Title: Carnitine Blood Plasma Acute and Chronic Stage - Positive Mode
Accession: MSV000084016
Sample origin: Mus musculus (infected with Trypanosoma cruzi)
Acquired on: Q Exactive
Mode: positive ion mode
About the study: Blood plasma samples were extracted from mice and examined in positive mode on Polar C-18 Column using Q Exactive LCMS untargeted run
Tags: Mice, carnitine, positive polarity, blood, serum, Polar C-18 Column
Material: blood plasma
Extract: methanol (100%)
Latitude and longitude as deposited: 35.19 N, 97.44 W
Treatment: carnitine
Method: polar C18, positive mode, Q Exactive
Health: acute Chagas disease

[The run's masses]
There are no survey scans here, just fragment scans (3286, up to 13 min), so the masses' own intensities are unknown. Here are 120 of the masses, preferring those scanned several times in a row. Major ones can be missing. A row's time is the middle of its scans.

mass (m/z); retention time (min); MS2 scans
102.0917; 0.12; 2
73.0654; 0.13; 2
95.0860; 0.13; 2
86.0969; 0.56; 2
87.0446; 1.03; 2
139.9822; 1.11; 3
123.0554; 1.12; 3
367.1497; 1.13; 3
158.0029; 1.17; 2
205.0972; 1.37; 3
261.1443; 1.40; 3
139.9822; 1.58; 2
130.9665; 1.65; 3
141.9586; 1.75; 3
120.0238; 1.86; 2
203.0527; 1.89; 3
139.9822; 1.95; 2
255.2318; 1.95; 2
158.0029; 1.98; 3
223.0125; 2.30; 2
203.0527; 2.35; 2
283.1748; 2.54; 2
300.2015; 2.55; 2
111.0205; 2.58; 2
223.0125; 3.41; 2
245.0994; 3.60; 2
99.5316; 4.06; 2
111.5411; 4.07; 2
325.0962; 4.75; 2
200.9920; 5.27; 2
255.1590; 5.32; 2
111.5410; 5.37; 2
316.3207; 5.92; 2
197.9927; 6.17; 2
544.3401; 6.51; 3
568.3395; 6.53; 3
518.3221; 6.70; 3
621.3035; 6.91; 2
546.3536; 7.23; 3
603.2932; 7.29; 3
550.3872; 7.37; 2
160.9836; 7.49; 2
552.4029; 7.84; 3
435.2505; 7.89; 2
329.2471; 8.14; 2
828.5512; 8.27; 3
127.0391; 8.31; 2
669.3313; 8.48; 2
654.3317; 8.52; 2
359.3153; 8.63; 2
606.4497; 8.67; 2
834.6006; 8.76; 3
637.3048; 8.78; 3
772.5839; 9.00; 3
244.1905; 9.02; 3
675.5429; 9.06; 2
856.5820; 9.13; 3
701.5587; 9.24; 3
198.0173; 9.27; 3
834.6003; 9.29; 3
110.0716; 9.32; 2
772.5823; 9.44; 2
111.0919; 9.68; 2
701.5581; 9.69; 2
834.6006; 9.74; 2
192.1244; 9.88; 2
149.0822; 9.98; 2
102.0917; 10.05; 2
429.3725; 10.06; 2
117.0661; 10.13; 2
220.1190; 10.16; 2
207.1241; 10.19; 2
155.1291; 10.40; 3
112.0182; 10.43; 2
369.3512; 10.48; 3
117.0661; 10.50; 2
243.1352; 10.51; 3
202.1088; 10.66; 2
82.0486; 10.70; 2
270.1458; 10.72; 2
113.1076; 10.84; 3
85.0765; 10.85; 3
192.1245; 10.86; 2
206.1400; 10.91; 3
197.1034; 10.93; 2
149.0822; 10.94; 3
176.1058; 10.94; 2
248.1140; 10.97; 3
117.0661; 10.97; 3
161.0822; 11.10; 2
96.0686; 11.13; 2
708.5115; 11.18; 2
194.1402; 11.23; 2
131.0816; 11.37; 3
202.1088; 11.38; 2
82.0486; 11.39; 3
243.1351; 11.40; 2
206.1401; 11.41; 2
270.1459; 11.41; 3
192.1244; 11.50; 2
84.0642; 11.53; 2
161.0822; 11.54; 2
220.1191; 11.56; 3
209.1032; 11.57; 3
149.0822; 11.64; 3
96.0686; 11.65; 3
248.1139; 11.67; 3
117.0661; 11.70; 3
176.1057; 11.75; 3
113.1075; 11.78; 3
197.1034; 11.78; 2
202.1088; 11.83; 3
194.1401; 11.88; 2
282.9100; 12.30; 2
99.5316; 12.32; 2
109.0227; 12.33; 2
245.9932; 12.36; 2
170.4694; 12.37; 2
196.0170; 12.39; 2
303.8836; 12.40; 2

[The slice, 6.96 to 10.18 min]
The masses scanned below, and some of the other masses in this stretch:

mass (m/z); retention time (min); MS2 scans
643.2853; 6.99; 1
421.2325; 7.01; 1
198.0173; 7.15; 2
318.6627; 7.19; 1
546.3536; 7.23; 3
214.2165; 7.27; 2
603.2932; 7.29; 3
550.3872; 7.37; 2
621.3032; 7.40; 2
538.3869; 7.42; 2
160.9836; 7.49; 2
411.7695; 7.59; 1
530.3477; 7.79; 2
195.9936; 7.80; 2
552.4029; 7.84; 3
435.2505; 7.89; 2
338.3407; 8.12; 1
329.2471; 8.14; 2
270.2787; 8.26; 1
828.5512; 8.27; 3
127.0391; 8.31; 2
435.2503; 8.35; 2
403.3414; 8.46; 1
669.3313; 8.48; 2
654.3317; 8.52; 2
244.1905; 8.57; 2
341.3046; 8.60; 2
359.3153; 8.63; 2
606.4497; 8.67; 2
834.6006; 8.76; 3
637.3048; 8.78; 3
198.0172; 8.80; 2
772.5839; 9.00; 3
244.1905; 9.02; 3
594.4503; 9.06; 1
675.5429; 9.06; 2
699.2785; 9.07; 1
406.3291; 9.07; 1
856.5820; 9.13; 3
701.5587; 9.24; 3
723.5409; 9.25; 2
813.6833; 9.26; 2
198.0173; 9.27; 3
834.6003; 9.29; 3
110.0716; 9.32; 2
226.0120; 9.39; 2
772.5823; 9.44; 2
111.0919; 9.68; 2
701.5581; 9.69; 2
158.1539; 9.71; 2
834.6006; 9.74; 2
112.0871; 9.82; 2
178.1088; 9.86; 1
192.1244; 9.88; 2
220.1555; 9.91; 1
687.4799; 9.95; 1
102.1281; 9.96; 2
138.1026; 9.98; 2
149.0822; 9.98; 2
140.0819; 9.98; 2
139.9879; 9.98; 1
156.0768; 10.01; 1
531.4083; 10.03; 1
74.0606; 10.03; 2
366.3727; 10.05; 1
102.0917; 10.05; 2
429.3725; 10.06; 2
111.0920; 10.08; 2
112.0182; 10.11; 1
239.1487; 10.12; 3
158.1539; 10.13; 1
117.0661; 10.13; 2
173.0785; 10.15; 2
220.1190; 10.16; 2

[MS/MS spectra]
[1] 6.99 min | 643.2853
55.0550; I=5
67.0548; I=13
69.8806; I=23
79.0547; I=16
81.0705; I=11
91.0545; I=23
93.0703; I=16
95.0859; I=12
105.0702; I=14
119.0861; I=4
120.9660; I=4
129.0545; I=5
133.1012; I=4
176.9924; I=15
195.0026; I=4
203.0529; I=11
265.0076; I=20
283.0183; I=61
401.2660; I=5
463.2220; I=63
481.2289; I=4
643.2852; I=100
Lipid LPI 20:4 (C29H49O12P, [M+Na]+); chains and positions are not fixed. Estimated probability 0.90.

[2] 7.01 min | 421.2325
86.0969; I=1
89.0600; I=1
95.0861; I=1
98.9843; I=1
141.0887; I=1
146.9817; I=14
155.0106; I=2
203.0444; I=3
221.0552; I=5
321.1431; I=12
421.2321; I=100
Ion C18H39NaO7P+, likely [M+Na]+ of C18H39O7P; structure open. Estimated probability 1.00. Class: Organic phosphoric acids and derivatives.
Chance of each structure for C18H39O7P [M+Na]+: 0.17 Tri(butoxyethyl)phosphate, CCCCOCCOP(=O)(OCCOCCCC)OCCOCCCC; 0.83 none of these

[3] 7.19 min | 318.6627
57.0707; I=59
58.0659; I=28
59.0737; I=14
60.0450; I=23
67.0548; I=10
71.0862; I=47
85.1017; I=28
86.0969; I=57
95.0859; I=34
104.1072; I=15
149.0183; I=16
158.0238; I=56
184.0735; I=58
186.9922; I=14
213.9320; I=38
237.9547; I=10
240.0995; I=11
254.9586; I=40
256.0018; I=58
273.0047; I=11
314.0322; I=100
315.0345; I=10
Low-mass fragments fit 95.0859 C7H11+, 86.0969 C5H12N+, 71.0862 C5H11+, 58.0659 C3H8N+, 57.0707 C4H9+. Formula: undetermined. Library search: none.

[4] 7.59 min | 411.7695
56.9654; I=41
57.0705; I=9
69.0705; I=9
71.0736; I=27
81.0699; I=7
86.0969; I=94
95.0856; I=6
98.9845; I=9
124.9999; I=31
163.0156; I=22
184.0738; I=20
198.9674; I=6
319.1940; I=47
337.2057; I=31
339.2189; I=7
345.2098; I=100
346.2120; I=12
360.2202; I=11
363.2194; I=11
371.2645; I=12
Low-mass fragments fit 95.0856 C7H11+, 86.0969 C5H12N+, 81.0699 C6H9+, 69.0705 C5H9+, 57.0705 C4H9+. Formula: undetermined. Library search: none.

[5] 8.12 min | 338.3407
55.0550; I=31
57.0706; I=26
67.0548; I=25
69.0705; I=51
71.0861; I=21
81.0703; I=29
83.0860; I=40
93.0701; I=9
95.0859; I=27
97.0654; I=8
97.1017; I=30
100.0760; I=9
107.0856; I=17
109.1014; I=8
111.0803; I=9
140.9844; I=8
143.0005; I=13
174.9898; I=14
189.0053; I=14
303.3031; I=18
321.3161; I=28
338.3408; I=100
Ion C22H44NO+, likely [M+H]+ of C22H43NO; structure open. Estimated probability 0.94.

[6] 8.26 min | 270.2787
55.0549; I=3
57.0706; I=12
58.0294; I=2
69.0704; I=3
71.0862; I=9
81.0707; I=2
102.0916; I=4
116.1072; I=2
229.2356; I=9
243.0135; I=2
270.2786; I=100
Ion C17H36NO+, likely [M+H]+ of C17H35NO; structure open. Estimated probability 0.90.

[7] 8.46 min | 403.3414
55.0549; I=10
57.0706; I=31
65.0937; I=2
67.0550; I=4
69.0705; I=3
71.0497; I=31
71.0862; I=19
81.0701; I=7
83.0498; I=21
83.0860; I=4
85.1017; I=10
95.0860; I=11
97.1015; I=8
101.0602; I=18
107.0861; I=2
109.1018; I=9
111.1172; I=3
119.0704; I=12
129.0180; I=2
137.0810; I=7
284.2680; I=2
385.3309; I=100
Ion C23H47O5+, likely [M+H]+ of C23H46O5; structure open. Estimated probability 0.99.

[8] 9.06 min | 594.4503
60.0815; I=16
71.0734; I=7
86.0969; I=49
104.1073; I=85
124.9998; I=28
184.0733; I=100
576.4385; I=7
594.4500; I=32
Fragments are those of a lysophosphatidylcholine. Mass fits LPC 23:0, C31H64NO7P, as [M+H]+. Branching and the place of the chain on the backbone are not determined.

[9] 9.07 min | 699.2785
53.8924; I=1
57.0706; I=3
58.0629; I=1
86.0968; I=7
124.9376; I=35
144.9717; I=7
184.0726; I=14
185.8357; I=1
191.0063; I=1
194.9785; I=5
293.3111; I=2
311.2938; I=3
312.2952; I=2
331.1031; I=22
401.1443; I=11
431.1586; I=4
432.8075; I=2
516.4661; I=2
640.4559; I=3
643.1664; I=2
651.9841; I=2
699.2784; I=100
Low-mass fragments fit 86.0968 C5H12N+, 57.0706 C4H9+. Formula: undetermined. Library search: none.

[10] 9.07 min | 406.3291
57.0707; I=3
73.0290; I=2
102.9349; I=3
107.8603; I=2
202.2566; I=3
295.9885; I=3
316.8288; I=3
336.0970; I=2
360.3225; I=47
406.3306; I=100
The ion is C23H45NNaO3+. This ion alone may not settle the call.

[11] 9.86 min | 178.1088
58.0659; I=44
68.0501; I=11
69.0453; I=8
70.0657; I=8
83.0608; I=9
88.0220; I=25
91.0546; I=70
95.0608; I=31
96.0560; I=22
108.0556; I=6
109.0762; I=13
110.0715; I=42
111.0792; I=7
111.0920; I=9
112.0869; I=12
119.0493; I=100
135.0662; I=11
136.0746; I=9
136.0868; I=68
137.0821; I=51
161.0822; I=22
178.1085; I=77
Neutral losses: NH3 to 161.0822. The ion is C8H12N5+. Estimated probability 1.00.

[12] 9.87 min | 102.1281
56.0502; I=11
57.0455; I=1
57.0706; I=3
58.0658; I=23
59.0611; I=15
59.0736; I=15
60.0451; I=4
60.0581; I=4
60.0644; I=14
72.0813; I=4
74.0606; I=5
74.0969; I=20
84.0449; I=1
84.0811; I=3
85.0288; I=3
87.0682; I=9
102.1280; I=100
Neutral losses: C2H4 to 74.0969, C2H7N to 57.0706. Tentatively Triethylamine, CCN(CC)CC (C6H15N, [M+H]+).

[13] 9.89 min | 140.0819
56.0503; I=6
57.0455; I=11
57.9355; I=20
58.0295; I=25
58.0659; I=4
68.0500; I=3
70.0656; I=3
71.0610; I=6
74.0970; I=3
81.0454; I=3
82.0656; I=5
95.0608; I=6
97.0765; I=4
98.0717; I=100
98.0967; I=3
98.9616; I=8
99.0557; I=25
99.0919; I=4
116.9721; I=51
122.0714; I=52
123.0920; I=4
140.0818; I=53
Neutral losses: H2O to 122.0714, C2H2O to 98.0717. Ion C6H10N3O+, likely [M+H]+ of C6H9N3O; structure open. Estimated probability 0.85.

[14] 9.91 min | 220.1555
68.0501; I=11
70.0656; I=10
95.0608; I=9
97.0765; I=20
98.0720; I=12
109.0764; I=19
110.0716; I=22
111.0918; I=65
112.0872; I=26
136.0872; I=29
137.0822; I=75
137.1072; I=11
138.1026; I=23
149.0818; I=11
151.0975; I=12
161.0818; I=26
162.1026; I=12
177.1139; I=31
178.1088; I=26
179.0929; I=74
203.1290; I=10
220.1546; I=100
Neutral losses: NH3 to 203.1290, C3H6 to 178.1088, C3H9N to 161.0818. Low-mass fragments fit 138.1026 C7H12N3+, 136.0872 C7H10N3+, 112.0872 C5H10N3+, 111.0918 C6H11N2+, 110.0716 C5H8N3+. Commonly read as 110.0716 (histidine immonium), though other structures fit. Formula: undetermined. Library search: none.

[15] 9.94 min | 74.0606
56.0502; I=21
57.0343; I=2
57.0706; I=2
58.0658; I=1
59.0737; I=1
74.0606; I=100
Neutral losses: H2O to 56.0502. Tentative composition C3H8NO+. Estimated probability 0.89.
Chance of each structure for C3H7NO [M+H]+: 0.15 2-aminoprop-2-en-1-ol, C=C(N)CO; 0.11 N-Methylacetamide, CNC(C)=O; 0.09 Propanamide, CCC(N)=O; 0.08 3-aminoprop-2-en-1-ol, NC=CCO; 0.07 Aminoacetone, CC(=O)CN; 0.50 none of these

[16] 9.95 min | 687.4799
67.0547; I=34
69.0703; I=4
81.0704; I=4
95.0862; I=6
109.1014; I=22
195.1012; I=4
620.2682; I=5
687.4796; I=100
Low-mass fragments fit 109.1014 C8H13+, 95.0862 C7H11+, 81.0704 C6H9+, 69.0703 C5H9+, 67.0547 C5H7+. Formula: undetermined. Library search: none.

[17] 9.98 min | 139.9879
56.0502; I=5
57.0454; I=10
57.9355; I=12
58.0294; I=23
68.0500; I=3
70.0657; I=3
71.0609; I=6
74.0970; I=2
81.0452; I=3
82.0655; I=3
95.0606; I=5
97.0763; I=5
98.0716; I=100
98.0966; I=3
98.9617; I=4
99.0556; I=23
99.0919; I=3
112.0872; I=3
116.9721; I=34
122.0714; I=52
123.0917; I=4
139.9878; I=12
Formula: undetermined. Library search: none.

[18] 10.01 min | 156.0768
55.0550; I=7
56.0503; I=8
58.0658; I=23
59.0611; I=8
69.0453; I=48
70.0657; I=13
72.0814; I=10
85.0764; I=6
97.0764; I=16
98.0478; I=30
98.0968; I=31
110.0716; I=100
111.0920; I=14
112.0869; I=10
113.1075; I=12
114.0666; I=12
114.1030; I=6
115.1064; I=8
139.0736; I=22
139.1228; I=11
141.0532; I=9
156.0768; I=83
Neutral losses: C2H2O to 114.0666, CO2 to 112.0869, CH2O2 to 110.0716. Ion C6H10N3O2+, likely [M+H]+ of C6H9N3O2; structure open. Estimated probability 0.82.
Chance of each structure for C6H9N3O2 [M+H]+: 0.43 histidine, NC(Cc1c[nH]cn1)C(=O)O; 0.57 none of these

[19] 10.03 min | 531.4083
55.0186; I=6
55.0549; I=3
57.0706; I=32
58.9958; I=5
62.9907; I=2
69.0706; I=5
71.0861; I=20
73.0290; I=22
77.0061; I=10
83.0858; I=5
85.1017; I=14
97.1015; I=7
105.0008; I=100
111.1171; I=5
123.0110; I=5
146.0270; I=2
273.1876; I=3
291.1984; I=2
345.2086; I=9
Likely CCCCCCCCCCCCOC(=O)CCSCCC(=O)OCCCCCCC(O)CCCCC or a close isomer (C30H58O5S, [M+H]+). Estimated probability 0.87.

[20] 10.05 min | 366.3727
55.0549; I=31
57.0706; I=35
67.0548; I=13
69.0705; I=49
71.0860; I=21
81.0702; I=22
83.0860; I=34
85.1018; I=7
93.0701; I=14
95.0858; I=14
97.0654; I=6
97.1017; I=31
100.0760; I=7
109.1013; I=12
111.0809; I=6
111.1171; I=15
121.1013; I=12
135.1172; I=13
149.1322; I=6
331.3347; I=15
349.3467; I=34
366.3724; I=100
Neutral losses: NH3 to 349.3467. Ion C24H48NO+, likely [M+H]+ of C24H47NO; structure open. Estimated probability 0.95.

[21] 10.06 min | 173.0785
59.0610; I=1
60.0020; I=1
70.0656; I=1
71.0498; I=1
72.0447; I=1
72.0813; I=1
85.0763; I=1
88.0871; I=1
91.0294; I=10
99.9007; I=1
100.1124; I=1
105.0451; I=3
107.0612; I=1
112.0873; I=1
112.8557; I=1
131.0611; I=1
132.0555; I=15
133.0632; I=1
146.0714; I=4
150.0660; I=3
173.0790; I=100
Low-mass fragments fit 112.0873 C5H10N3+, 105.0451 C6H5N2+, 91.0294 C5H3N2+. Formula: undetermined. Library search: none.

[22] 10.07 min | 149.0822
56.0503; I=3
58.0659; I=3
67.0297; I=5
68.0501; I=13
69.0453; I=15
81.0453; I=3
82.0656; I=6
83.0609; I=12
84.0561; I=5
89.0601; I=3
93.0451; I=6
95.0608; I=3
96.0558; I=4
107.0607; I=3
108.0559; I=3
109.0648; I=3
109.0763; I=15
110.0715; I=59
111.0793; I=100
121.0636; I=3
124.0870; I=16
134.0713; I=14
Tentative composition C7H9N4+.

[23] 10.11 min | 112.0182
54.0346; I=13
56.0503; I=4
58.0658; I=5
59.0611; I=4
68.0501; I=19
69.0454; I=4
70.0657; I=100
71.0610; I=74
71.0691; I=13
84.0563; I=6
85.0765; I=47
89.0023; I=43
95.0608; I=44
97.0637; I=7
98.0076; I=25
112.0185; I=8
Formula: undetermined. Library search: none.

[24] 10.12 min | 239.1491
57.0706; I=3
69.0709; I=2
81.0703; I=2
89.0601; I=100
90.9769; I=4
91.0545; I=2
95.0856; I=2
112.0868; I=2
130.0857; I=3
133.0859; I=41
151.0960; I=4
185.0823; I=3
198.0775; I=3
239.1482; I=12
Likely pentaethylene glycol, OCCOCCOCCOCCOCCO (C10H22O6, [M+H]+). Estimated probability 0.89.
Chance of each structure for C10H22O6 [M+H]+: 0.89 pentaethylene glycol, OCCOCCOCCOCCOCCO; 0.11 none of these

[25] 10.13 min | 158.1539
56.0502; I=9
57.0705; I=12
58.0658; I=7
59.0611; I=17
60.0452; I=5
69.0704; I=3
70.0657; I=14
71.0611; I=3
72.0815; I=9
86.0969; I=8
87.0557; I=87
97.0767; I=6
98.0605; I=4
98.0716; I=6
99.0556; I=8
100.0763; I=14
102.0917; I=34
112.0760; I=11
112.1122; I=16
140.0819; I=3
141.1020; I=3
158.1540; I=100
Neutral losses: C2H6O to 112.1122, C4H8 to 102.0917. Ion C9H20NO+, likely [M+H]+ of C9H19NO; structure open.

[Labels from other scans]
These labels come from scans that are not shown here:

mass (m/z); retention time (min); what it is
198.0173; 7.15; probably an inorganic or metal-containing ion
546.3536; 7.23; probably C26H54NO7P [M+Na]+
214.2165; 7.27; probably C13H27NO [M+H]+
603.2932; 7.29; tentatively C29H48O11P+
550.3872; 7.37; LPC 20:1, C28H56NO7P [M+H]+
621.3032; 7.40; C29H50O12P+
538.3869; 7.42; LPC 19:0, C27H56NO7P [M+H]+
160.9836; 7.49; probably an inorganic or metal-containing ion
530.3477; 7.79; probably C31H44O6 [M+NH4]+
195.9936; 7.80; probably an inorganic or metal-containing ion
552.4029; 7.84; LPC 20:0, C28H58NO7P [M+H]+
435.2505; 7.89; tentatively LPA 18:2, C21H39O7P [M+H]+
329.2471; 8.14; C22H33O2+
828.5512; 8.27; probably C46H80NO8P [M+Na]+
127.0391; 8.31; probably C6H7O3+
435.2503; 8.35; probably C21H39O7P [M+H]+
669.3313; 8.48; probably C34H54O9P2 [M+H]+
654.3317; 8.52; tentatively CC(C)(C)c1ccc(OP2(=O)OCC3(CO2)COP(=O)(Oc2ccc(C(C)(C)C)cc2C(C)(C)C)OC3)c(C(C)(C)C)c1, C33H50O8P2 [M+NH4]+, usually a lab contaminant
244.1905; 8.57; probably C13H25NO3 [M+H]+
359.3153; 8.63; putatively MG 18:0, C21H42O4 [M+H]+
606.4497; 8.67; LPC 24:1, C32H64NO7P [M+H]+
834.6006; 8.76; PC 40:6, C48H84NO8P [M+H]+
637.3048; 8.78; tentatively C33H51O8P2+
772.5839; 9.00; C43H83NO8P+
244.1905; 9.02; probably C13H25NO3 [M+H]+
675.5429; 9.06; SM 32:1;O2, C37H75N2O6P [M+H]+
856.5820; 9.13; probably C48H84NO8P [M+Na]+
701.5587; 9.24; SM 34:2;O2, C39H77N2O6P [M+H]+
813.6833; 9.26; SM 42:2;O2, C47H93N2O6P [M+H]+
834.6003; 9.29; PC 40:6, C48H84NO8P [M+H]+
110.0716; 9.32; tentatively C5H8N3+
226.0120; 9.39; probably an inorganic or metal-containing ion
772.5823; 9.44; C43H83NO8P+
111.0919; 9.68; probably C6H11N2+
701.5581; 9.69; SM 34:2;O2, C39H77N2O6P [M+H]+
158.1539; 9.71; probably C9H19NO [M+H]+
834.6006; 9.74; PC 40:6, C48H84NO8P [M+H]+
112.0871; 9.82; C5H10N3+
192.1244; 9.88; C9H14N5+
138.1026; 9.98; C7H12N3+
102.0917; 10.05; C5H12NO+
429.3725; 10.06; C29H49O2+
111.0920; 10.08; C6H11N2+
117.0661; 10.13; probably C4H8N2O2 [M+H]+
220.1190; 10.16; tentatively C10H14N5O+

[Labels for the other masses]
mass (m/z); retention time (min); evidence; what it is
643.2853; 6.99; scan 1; LPI 20:4, C29H49O12P [M+Na]+
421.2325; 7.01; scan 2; probably C18H39O7P [M+Na]+
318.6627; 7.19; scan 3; unknown
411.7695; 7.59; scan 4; unknown
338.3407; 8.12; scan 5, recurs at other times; probably C22H43NO [M+H]+ (perhaps background, or a peak's tail)
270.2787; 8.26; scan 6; probably C17H35NO [M+H]+
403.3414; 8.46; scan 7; probably C23H46O5 [M+H]+
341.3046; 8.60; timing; probably [M+H-H2O]+ of the molecule that gives 359.3153 (putatively MG 18:0)
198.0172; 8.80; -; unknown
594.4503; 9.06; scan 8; LPC 23:0, C31H64NO7P [M+H]+
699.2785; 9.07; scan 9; unknown
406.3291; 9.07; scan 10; probably C23H45NNaO3+
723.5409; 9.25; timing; probably [M+Na]+ of the molecule that gives 701.5587 (SM 34:2;O2)
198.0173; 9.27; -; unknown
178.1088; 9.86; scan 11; C8H12N5+
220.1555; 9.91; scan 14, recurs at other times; unknown (perhaps background, or a peak's tail)
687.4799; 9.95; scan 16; unknown
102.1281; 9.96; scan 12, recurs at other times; tentatively Triethylamine, C6H15N [M+H]+, usually a lab contaminant (perhaps background, or a peak's tail)
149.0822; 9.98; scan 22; tentatively C7H9N4+
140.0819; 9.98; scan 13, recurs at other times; probably C6H9N3O [M+H]+ (perhaps background, or a peak's tail)
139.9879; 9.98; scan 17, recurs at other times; unknown (perhaps background, or a peak's tail)
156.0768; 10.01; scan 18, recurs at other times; probably C6H9N3O2 [M+H]+ (perhaps background, or a peak's tail)
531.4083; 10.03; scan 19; likely CCCCCCCCCCCCOC(=O)CCSCCC(=O)OCCCCCCC(O)CCCCC or an isomer, C30H58O5S [M+H]+, usually a lab contaminant
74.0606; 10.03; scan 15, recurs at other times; tentatively C3H8NO+ (perhaps background, or a peak's tail)
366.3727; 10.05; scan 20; probably C24H47NO [M+H]+
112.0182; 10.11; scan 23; unknown
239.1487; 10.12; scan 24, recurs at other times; likely pentaethylene glycol, C10H22O6 [M+H]+, usually a lab contaminant (perhaps background, or a peak's tail)
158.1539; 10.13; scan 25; probably C9H19NO [M+H]+
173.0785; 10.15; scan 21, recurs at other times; unknown (perhaps background, or a peak's tail)

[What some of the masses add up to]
- At 8.63 min, 2 masses probably come from one molecule, putatively MG 18:0 (C21H42O4): 359.3153 [M+H]+ and 341.3046 [M+H-H2O]+.
- At 9.24 min, 2 masses probably come from one molecule, SM 34:2;O2 (C39H77N2O6P): 701.5587 [M+H]+ and 723.5409 [M+Na]+.